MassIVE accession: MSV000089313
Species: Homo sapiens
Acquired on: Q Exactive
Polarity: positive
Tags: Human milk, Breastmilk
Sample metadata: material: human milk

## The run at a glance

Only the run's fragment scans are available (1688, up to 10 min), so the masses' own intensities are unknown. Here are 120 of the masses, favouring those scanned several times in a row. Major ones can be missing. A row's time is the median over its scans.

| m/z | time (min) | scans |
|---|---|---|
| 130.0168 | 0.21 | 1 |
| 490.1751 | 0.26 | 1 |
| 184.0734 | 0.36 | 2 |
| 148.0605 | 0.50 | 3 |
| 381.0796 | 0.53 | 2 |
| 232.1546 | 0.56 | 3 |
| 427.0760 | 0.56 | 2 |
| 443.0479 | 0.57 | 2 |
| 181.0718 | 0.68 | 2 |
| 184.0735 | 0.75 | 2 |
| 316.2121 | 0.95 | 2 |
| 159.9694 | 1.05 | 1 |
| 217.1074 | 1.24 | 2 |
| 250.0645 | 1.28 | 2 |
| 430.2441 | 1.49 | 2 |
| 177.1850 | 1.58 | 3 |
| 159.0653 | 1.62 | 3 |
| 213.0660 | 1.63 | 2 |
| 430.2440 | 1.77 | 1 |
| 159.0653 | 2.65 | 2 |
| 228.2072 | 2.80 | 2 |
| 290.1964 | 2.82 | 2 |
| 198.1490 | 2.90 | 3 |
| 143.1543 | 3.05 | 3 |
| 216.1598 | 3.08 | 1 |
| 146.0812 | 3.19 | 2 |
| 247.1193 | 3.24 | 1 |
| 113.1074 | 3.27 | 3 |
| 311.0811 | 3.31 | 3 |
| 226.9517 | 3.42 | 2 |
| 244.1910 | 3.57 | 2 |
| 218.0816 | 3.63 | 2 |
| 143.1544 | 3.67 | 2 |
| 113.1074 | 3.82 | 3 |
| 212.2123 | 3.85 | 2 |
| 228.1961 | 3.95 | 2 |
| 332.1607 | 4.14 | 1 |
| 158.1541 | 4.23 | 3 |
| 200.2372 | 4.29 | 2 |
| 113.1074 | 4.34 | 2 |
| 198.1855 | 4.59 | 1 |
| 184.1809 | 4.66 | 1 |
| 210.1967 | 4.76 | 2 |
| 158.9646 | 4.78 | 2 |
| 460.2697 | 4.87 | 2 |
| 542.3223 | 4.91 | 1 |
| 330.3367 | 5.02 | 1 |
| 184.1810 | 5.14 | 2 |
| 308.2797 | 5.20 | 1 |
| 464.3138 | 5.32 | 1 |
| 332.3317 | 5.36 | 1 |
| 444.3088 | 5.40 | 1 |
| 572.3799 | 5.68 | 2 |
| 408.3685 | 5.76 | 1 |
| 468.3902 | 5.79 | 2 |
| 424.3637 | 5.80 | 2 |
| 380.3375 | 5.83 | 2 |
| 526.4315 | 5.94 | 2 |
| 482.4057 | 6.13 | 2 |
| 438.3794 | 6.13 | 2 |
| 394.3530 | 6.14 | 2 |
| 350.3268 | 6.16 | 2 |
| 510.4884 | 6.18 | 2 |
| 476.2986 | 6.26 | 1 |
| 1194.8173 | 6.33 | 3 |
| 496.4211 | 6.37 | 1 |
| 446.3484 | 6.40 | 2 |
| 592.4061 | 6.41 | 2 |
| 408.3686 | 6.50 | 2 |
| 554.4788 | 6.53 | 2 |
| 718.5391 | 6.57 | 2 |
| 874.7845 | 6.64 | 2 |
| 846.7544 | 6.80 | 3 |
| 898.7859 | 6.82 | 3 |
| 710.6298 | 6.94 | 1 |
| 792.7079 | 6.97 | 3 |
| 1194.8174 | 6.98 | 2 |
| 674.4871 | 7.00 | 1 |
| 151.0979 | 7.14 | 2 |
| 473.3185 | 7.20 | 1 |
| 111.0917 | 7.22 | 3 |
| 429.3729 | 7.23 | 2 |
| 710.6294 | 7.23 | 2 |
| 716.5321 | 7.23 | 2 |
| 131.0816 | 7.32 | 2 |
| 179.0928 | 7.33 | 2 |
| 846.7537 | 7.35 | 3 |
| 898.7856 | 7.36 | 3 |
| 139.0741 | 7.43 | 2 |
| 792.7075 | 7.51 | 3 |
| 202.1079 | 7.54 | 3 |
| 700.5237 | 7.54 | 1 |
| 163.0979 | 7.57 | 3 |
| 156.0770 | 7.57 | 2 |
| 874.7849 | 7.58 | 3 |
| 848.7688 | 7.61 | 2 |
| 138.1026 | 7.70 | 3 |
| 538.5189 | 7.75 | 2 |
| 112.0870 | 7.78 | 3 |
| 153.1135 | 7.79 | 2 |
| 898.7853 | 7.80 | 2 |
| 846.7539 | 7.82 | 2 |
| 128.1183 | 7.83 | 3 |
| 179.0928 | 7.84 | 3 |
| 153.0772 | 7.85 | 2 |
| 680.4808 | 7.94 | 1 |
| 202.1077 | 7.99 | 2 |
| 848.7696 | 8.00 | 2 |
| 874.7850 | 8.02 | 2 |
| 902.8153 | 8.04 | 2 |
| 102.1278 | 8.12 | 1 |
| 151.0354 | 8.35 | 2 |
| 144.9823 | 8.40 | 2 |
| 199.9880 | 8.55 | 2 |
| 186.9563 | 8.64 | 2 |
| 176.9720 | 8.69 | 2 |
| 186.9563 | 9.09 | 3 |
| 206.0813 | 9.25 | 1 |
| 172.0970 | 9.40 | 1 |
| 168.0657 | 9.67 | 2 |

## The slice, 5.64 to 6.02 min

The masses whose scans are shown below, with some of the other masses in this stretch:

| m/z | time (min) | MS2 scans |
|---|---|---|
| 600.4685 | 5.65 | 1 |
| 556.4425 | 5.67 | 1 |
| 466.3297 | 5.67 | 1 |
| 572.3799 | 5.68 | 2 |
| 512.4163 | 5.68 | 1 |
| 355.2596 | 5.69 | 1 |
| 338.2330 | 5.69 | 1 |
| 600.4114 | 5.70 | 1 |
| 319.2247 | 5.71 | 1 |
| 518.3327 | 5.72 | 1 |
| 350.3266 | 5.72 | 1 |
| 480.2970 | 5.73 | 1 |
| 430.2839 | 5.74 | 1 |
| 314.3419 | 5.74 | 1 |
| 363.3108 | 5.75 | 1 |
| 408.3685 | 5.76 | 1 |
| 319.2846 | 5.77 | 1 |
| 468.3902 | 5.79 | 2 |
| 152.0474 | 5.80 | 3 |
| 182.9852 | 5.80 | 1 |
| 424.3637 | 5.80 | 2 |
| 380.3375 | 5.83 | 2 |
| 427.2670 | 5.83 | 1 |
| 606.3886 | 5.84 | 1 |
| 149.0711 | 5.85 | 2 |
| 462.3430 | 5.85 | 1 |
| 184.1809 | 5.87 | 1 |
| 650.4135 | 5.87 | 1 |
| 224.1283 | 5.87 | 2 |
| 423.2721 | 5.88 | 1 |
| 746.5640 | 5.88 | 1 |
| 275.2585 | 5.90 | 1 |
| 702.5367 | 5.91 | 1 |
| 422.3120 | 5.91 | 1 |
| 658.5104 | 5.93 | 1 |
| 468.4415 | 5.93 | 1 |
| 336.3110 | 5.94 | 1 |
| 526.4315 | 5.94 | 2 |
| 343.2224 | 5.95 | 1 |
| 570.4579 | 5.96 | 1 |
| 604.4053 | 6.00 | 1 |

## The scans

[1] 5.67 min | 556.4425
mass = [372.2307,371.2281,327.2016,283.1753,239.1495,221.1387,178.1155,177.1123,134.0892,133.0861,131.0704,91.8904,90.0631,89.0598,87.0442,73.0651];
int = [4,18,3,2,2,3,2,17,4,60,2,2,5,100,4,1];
Likely Octaethylene glycol monododecyl ether, CCCCCCCCCCCCOCCOCCOCCOCCOCCOCCOCCOCCO or a close isomer (C28H58O9, [M+NH4]+). Likely class: Organooxygen compounds.
Assigned peaks: 371.2281 C16H35O9+ (loss of C12H27N) | 177.1123 C8H17O4+ | 133.0861 C6H13O3+ | 89.0598 C4H9O2+

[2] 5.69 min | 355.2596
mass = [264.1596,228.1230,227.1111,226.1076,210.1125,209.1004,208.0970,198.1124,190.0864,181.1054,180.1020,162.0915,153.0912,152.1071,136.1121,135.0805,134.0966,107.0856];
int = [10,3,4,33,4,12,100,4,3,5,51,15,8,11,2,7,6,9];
Ion C19H35N2O4+, likely [M+NH4]+ of C19H31NO4; structure open. Some main peaks are unassigned, so the spectrum may be mixed.

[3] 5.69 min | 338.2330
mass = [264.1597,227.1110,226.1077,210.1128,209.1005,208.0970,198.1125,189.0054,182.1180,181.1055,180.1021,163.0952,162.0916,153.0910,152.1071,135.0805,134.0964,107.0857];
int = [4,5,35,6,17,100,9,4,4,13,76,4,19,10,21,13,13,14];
Comes out with scan 2, and the two masses fit one molecule, C19H31NO4, as [M+NH4]+ there and [M+H]+ here. So this ion is probably C19H32NO4+.
Assigned peaks: 226.1077 C11H16NO4+ (loss of C8H16) | 210.1128 C11H16NO3+ (loss of C8H16O) | 208.0970 C11H14NO3+ (loss of C8H18O) | 198.1125 C10H16NO3+ (loss of C9H16O) | 182.1180 C10H16NO2+ (loss of C9H16O2) | 180.1021 C10H14NO2+ (loss of C9H18O2) | 162.0916 C10H12NO+ (loss of C9H20O3) | 153.0910 C9H13O2+ (loss of C10H19NO2) | 152.1071 C9H14NO+ (loss of C10H18O3) | 135.0805 C9H11O+ | 134.0964 C9H12N+ | 107.0857 C8H11+

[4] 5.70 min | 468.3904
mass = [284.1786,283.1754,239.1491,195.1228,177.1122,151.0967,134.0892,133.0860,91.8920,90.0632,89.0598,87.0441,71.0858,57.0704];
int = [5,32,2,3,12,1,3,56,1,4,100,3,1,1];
Ion C24H54NO7+, likely [M+NH4]+ of C24H50O7; structure open. Likely class: Organooxygen compounds.
Assigned peaks: 283.1754 C12H27O7+ (loss of C12H27N)
Chance of each structure for C24H50O7 [M+NH4]+: 0.15 Hexaethylene glycol monododecyl ether, CCCCCCCCCCCCOCCOCCOCCOCCOCCOCCO | 0.05 CCCCCCCCCCC(C)OCCOCCOCCOCCOCCOCCO (in silico) | 0.04 CCCCCCCC(CCCC)OCCOCCOCCOCCOCCOCCO | 0.76 none of these

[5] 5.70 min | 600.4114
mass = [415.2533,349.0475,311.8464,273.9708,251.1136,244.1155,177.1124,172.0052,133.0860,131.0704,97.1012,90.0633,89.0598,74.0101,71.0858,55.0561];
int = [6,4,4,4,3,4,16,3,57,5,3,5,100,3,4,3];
Small ions: 133.0860 C6H13O3+, 89.0598 C4H9O2+. Formula candidates: C32H58NO9+ 0.67. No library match.

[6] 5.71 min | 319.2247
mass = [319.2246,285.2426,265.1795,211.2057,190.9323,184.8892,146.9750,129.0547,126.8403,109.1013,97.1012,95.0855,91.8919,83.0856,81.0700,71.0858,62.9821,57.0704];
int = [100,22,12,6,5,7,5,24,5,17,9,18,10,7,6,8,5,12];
Best ion formula, uncertain: C18H32NaO3+. A better scan would help confirm this.
Assigned peaks: 319.2246 precursor | 211.2057 C14H27O+ (loss of C4H5NaO2) | 129.0547 C6H9O3+ (loss of C12H23Na) | 109.1013 C8H13+ | 97.1012 C7H13+ | 95.0855 C7H11+ | 83.0856 C6H11+ | 81.0700 C6H9+ | 71.0858 C5H11+ | 57.0704 C4H9+

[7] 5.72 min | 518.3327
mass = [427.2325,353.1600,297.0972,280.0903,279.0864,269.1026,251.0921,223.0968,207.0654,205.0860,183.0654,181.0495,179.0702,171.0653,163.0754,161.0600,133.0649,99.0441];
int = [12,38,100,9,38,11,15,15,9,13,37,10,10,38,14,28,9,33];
Best ion formula, uncertain: C26H48NO9+. A better scan would help confirm this.
Assigned peaks: 279.0864 C14H15O6+ | 269.1026 C13H17O6+ | 251.0921 C13H15O5+ | 223.0968 C12H15O4+ | 207.0654 C11H11O4+ | 205.0860 C12H13O3+ | 183.0654 C9H11O4+ | 181.0495 C9H9O4+ | 179.0702 C10H11O3+ | 171.0653 C8H11O4+ | 163.0754 C10H11O2+ | 161.0600 C10H9O2+ | 133.0649 C9H9O+ | 99.0441 C5H7O2+

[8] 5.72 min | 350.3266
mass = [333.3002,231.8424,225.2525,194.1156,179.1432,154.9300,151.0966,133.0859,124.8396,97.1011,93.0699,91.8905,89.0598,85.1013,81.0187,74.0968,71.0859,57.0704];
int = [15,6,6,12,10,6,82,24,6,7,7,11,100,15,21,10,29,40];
[M+NH4]+ of C19H40O4; a weak lead is 2-[2-(2-tridecoxyethoxy)ethoxy]ethanol, CCCCCCCCCCCCCOCCOCCOCCO or something close to it. Likely class: Organooxygen compounds.
Assigned peaks: 333.3002 C19H41O4+ (loss of NH3) | 179.1432 C12H19O+ | 151.0966 C6H15O4+ (loss of C13H29N) | 97.1011 C7H13+ | 93.0699 C7H9+ | 85.1013 C6H13+ | 71.0859 C5H11+ | 57.0704 C4H9+

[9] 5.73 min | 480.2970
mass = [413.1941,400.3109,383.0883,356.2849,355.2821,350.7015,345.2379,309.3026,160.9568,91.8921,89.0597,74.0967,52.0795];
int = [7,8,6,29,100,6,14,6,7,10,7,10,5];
Small ions: 89.0597 C4H9O2+, 74.0967 C4H12N+. No formula scored well. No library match.

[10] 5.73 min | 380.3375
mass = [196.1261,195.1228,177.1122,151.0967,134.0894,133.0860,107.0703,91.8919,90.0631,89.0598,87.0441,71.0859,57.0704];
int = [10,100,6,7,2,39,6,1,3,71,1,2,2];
[M+NH4]+ of C20H42O5; a weak lead is 3,6,9,12-Tetraoxatetracosan-1-ol, CCCCCCCCCCCCOCCOCCOCCOCCO or something close to it. Likely class: Organooxygen compounds.
Assigned peaks: 195.1228 C8H19O5+ (loss of C12H27N) | 151.0967 C6H15O4+ | 107.0703 C4H11O3+

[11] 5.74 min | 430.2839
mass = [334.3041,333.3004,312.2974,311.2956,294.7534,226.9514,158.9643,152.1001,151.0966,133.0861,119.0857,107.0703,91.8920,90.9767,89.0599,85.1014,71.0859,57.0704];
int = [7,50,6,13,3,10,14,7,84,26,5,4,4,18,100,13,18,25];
Likely 2-[2-(2-tridecoxyethoxy)ethoxy]ethyl hydrogen sulfate, CCCCCCCCCCCCCOCCOCCOCCOS(=O)(=O)O or a close isomer (C19H40O7S, [M+NH4]+). Likely class: Organic sulfuric acids and derivatives.
Assigned peaks: 333.3004 C19H41O4+ (loss of H3NO3S) | 151.0966 C6H15O4+ | 133.0861 C6H13O3+ | 119.0857 C9H11+ | 107.0703 C4H11O3+ | 89.0599 C4H9O2+ | 85.1014 C6H13+ | 71.0859 C5H11+ | 57.0704 C4H9+

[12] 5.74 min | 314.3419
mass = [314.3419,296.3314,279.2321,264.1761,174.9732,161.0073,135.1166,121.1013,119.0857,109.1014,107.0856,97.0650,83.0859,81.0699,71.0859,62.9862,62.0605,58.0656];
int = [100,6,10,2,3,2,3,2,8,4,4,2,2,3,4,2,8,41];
Best ion formula, uncertain: C20H44NO+.
Assigned peaks: 314.3419 precursor | 296.3314 C20H42N+ (loss of H2O) | 109.1014 C8H13+ | 83.0859 C6H11+ | 81.0699 C6H9+ | 71.0859 C5H11+ | 62.0605 C2H8NO+ | 58.0656 C3H8N+

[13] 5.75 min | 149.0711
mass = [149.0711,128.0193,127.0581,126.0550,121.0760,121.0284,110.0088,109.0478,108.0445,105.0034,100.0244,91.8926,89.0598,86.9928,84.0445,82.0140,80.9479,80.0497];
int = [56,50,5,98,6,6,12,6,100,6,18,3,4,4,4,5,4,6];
Composition C8H9N2O+; not identified further.

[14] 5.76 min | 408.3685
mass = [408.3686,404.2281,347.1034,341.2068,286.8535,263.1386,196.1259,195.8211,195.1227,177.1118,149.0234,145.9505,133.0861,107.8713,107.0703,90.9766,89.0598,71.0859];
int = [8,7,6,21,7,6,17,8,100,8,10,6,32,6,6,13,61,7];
[M+NH4]+ of C22H46O5; a weak lead is 2-[2-[2-(2-tetradecoxyethoxy)ethoxy]ethoxy]ethanol, CCCCCCCCCCCCCCOCCOCCOCCOCCO or something close to it. Likely class: Organooxygen compounds. A better scan would help confirm this.
Assigned peaks: 408.3686 precursor | 195.1227 C8H19O5+ | 107.0703 C4H11O3+ | 71.0859 C5H11+

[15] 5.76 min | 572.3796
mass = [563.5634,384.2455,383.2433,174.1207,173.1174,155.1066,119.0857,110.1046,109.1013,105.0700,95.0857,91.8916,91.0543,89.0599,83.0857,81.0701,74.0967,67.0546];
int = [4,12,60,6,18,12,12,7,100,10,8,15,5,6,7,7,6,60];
Best ion formula, uncertain: C30H54NO9+.
Assigned peaks: 383.2433 C21H35O6+ (loss of C9H19NO3) | 173.1174 C9H17O3+ | 155.1066 C9H15O2+ | 119.0857 C9H11+ | 109.1013 C8H13+ | 105.0700 C8H9+ | 95.0857 C7H11+ | 91.0543 C7H7+ | 89.0599 C4H9O2+ | 83.0857 C6H11+ | 81.0701 C6H9+ | 67.0546 C5H7+

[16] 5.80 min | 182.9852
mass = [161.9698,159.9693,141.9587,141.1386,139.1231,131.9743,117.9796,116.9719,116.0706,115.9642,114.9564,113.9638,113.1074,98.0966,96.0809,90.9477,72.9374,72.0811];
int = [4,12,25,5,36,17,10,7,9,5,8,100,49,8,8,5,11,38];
Likely inorganic or metal-containing ion.

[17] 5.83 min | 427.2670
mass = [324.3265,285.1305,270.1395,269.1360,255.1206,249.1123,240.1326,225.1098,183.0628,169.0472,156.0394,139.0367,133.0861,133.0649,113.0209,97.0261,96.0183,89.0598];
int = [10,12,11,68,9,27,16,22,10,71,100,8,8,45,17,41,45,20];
Best ion formula, uncertain: C21H40NaO7+.
Assigned peaks: 285.1305 C12H22NaO6+ (loss of C9H18O) | 269.1360 C12H22NaO5+ (loss of C9H18O2) | 255.1206 C11H20NaO5+ (loss of C10H20O2) | 225.1098 C10H18NaO4+ | 183.0628 C7H12NaO4+ | 169.0472 C6H10NaO4+ | 139.0367 C5H8NaO3+ | 133.0861 C6H13O3+ | 133.0649 C9H9O+ | 113.0209 C3H6NaO3+ | 97.0261 C3H6NaO2+ | 89.0598 C4H9O2+

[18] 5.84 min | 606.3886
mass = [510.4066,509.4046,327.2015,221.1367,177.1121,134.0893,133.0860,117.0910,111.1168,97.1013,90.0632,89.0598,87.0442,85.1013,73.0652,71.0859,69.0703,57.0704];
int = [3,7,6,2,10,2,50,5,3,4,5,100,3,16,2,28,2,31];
[M+NH4]+ of C27H56O11S; a weak lead is CCCCCCCCCCCCCOCCOCCOCCOCCOCCOCCOCCOS(=O)(=O)O or something close to it. Likely class: Organic sulfuric acids and derivatives.
Assigned peaks: 509.4046 C27H57O8+ (loss of H3NO3S) | 327.2015 C14H31O8+ | 177.1121 C8H17O4+ | 133.0860 C6H13O3+ | 117.0910 C6H13O2+ | 89.0598 C4H9O2+ | 85.1013 C6H13+ | 71.0859 C5H11+ | 57.0704 C4H9+

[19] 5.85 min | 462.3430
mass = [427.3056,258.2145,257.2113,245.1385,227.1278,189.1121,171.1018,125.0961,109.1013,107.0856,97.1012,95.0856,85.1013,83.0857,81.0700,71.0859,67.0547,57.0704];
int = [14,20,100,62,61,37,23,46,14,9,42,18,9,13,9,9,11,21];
Best ion formula, uncertain: C24H48NO7+.
Assigned peaks: 427.3056 C24H43O6+ (loss of H2O + NH3) | 257.2113 C15H29O3+ | 245.1385 C12H21O5+ | 227.1278 C12H19O4+ | 189.1121 C9H17O4+ | 171.1018 C9H15O3+ | 125.0961 C8H13O+ | 109.1013 C8H13+ | 107.0856 C8H11+ | 97.1012 C7H13+ | 95.0856 C7H11+ | 85.1013 C6H13+ | 83.0857 C6H11+ | 81.0700 C6H9+ | 71.0859 C5H11+ | 67.0547 C5H7+ | 57.0704 C4H9+

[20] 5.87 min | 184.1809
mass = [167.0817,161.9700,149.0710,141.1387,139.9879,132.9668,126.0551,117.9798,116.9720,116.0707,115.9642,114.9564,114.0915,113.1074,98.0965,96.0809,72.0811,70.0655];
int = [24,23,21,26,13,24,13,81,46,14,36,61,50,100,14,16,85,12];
Best ion formula, uncertain: C10H22N3+. Some main peaks are unassigned, so the spectrum may be mixed.

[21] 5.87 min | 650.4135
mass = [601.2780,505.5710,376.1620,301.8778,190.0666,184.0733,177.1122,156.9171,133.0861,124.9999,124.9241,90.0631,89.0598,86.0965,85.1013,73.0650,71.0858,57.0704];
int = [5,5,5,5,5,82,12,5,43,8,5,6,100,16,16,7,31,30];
Small ions: 133.0861 C6H13O3+, 89.0598 C4H9O2+, 86.0965 C5H12N+, 85.1013 C6H13+, 73.0650 C4H9O+, 71.0858 C5H11+, 57.0704 C4H9+. No formula scored well. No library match.

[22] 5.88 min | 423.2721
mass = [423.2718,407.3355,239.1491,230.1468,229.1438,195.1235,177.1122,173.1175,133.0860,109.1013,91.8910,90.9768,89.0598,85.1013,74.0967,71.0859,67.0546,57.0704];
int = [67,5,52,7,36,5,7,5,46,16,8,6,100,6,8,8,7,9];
Best ion formula, uncertain: C22H40NaO6+.
Assigned peaks: 423.2718 precursor | 239.1491 C10H23O6+ (loss of C12H17Na) | 229.1438 C12H21O4+ (loss of C10H19NaO2) | 195.1235 C8H19O5+ | 173.1175 C9H17O3+ | 109.1013 C8H13+ | 85.1013 C6H13+ | 71.0859 C5H11+ | 67.0546 C5H7+ | 57.0704 C4H9+

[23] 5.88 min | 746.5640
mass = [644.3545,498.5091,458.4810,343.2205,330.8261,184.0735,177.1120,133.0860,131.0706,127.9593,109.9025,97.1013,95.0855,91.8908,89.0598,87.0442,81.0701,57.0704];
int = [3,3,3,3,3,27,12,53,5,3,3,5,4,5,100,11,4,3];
[M+NH4]+ of C37H76O13; a weak lead is CCCCCCCCCCCCCOCCOCCOCCOCCOCCOCCOCCOCCOCCOCCOCCOCCO or something close to it. Likely class: Organooxygen compounds.
Assigned peaks: 177.1120 C8H17O4+ | 133.0860 C6H13O3+ | 131.0706 C6H11O3+ | 97.1013 C7H13+ | 95.0855 C7H11+ | 89.0598 C4H9O2+ | 87.0442 C4H7O2+ | 81.0701 C6H9+
Chance of each structure for C37H76O13 [M+NH4]+: 0.43 CCCCCCCCCCCCCOCCOCCOCCOCCOCCOCCOCCOCCOCCOCCOCCOCCO | 0.05 CC(C)CCCCCCCCCCOCCOCCOCCOCCOCCOCCOCCOCCOCCOCCOCCOCCO | 0.52 none of these

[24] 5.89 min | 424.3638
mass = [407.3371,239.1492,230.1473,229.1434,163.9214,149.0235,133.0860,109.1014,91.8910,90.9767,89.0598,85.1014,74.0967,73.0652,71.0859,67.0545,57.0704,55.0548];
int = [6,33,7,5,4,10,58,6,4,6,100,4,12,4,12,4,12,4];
Likely Laureth-5, CCCCCCCCCCCCOCCOCCOCCOCCOCCO or a close isomer (C22H46O6, [M+NH4]+). Likely class: Organooxygen compounds.
Assigned peaks: 407.3371 C22H47O6+ (loss of NH3) | 239.1492 C10H23O6+ (loss of C12H27N) | 229.1434 C12H21O4+ | 109.1014 C8H13+ | 85.1014 C6H13+ | 71.0859 C5H11+ | 67.0545 C5H7+ | 57.0704 C4H9+ | 55.0548 C4H7+
Chance of each structure for C22H46O6 [M+NH4]+: 0.46 Laureth-5, CCCCCCCCCCCCOCCOCCOCCOCCOCCO | 0.17 CCCCCCCCCCC(C)OCCOCCOCCOCCOCCO | 0.09 CCCCCCCCCC(CC)OCCOCCOCCOCCOCCO | 0.04 CCCCCCCC(CCCC)OCCOCCOCCOCCOCCO | 0.24 none of these

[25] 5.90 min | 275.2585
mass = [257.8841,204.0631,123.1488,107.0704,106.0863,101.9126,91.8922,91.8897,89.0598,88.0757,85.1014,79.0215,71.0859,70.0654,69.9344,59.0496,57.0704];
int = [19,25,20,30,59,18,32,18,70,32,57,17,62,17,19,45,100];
Small ions: 107.0704 C4H11O3+, 89.0598 C4H9O2+, 85.1014 C6H13+, 71.0859 C5H11+, 70.0654 C4H8N+, 59.0496 C3H7O+, 57.0704 C4H9+. No formula scored well. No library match.

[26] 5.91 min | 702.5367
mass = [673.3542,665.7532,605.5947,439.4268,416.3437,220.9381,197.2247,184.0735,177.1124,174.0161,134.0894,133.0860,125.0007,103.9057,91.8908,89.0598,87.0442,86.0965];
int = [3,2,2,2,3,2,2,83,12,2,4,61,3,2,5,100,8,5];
Small ions: 133.0860 C6H13O3+, 89.0598 C4H9O2+, 87.0442 C4H7O2+, 86.0965 C5H12N+. No formula scored well. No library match.

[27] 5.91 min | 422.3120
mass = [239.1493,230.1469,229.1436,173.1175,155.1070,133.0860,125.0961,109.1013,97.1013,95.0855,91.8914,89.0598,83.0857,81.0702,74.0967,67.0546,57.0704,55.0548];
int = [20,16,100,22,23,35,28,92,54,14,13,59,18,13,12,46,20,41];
Best ion formula, uncertain: C21H44NO7+. This ion alone may not settle the call.
Assigned peaks: 239.1493 C10H23O6+ (loss of C11H21NO) | 229.1436 C12H21O4+ | 173.1175 C9H17O3+ | 155.1070 C9H15O2+ | 133.0860 C6H13O3+ | 125.0961 C8H13O+ | 109.1013 C8H13+ | 97.1013 C7H13+ | 95.0855 C7H11+ | 89.0598 C4H9O2+ | 83.0857 C6H11+ | 81.0702 C6H9+ | 67.0546 C5H7+ | 57.0704 C4H9+ | 55.0548 C4H7+

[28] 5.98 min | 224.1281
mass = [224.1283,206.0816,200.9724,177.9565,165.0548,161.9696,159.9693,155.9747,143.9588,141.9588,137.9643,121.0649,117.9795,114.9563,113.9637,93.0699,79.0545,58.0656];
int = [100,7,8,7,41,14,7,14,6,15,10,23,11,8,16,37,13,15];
Composition C12H18NO3+; not identified further.

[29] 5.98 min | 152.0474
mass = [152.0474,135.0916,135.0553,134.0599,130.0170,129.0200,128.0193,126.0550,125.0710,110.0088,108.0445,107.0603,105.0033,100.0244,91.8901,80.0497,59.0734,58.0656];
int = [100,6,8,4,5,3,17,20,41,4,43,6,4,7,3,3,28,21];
Best ion formula, uncertain: C6H11KNO+. This ion alone may not settle the call.

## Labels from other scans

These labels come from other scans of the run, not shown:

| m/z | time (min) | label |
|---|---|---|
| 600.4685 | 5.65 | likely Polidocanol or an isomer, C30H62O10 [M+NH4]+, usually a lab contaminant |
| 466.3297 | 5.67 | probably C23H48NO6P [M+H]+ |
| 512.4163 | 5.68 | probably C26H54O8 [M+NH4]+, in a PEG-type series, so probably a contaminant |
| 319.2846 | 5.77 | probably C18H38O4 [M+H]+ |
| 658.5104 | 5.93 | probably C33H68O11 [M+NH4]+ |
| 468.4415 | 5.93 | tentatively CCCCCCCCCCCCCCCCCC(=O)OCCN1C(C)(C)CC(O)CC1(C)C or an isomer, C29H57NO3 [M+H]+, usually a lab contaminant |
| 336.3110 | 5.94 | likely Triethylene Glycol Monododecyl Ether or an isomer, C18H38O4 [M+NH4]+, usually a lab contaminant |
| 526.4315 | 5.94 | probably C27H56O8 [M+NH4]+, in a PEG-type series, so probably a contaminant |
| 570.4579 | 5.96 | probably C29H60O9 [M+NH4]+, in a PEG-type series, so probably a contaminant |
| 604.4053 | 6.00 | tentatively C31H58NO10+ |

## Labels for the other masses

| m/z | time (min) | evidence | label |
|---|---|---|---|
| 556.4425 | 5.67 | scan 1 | likely Octaethylene glycol monododecyl ether or an isomer, C28H58O9 [M+NH4]+, usually a lab contaminant |
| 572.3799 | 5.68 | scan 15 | tentatively C30H54NO9+ |
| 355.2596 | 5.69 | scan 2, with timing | probably [M+NH4]+ of the molecule that gives 338.2330 (C19H31NO4) |
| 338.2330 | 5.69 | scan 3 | probably C19H31NO4 [M+H]+ |
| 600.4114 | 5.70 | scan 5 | not assigned |
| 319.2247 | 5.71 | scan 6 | tentatively C18H32NaO3+ |
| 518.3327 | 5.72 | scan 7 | tentatively C26H48NO9+ |
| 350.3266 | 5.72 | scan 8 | tentatively 2-[2-(2-tridecoxyethoxy)ethoxy]ethanol or an isomer, C19H40O4 [M+NH4]+, usually a lab contaminant |
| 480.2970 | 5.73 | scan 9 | not assigned |
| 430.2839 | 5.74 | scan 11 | likely 2-[2-(2-tridecoxyethoxy)ethoxy]ethyl hydrogen sulfate or an isomer, C19H40O7S [M+NH4]+, usually a lab contaminant |
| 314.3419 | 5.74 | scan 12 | tentatively C20H44NO+ |
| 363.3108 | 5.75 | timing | probably [M+H]+ of the molecule that gives 380.3375 (tentatively 3,6,9,12-Tetraoxatetracosan-1-ol or an isomer), usually a lab contaminant |
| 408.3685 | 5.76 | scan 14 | tentatively 2-[2-[2-(2-tetradecoxyethoxy)ethoxy]ethoxy]ethanol or an isomer, C22H46O5 [M+NH4]+, usually a lab contaminant |
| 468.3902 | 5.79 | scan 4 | probably C24H50O7 [M+NH4]+, in a PEG-type series, so probably a contaminant |
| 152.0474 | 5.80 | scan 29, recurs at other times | tentatively C6H11KNO+ (perhaps background, or a peak's tail) |
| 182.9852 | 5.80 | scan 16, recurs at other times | probably an inorganic or metal-containing ion (perhaps background, or a peak's tail) |
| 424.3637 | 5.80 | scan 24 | likely Laureth-5 or an isomer, C22H46O6 [M+NH4]+, usually a lab contaminant |
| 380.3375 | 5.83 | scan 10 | tentatively 3,6,9,12-Tetraoxatetracosan-1-ol or an isomer, C20H42O5 [M+NH4]+, usually a lab contaminant |
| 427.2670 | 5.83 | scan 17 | tentatively C21H40NaO7+ |
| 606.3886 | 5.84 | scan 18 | tentatively CCCCCCCCCCCCCOCCOCCOCCOCCOCCOCCOCCOS(=O)(=O)O or an isomer, C27H56O11S [M+NH4]+, usually a lab contaminant |
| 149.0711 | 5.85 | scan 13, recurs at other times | probably C8H9N2O+ (perhaps background, or a peak's tail) |
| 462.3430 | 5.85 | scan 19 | tentatively C24H48NO7+ |
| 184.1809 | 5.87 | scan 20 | tentatively C10H22N3+ (the spectrum may be mixed) |
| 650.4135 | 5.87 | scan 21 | not assigned |
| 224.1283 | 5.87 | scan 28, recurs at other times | probably C12H18NO3+ (perhaps background, or a peak's tail) |
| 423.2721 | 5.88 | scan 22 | tentatively C22H40NaO6+ |
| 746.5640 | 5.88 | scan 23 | tentatively CCCCCCCCCCCCCOCCOCCOCCOCCOCCOCCOCCOCCOCCOCCOCCOCCO or an isomer, C37H76O13 [M+NH4]+, usually a lab contaminant |
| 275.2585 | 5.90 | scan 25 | not assigned |
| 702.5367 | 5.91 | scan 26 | not assigned |
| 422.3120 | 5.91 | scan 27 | tentatively C21H44NO7+ |
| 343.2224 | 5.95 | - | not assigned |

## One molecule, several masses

- At 5.69 min, 2 masses probably come from one molecule, C19H31NO4: 338.2330 [M+H]+ and 355.2596 [M+NH4]+.
- At 5.83 min, 2 masses probably come from one molecule, tentatively 3,6,9,12-Tetraoxatetracosan-1-ol or an isomer (C20H42O5), usually a lab contaminant: 380.3375 [M+NH4]+ and 363.3108 [M+H]+.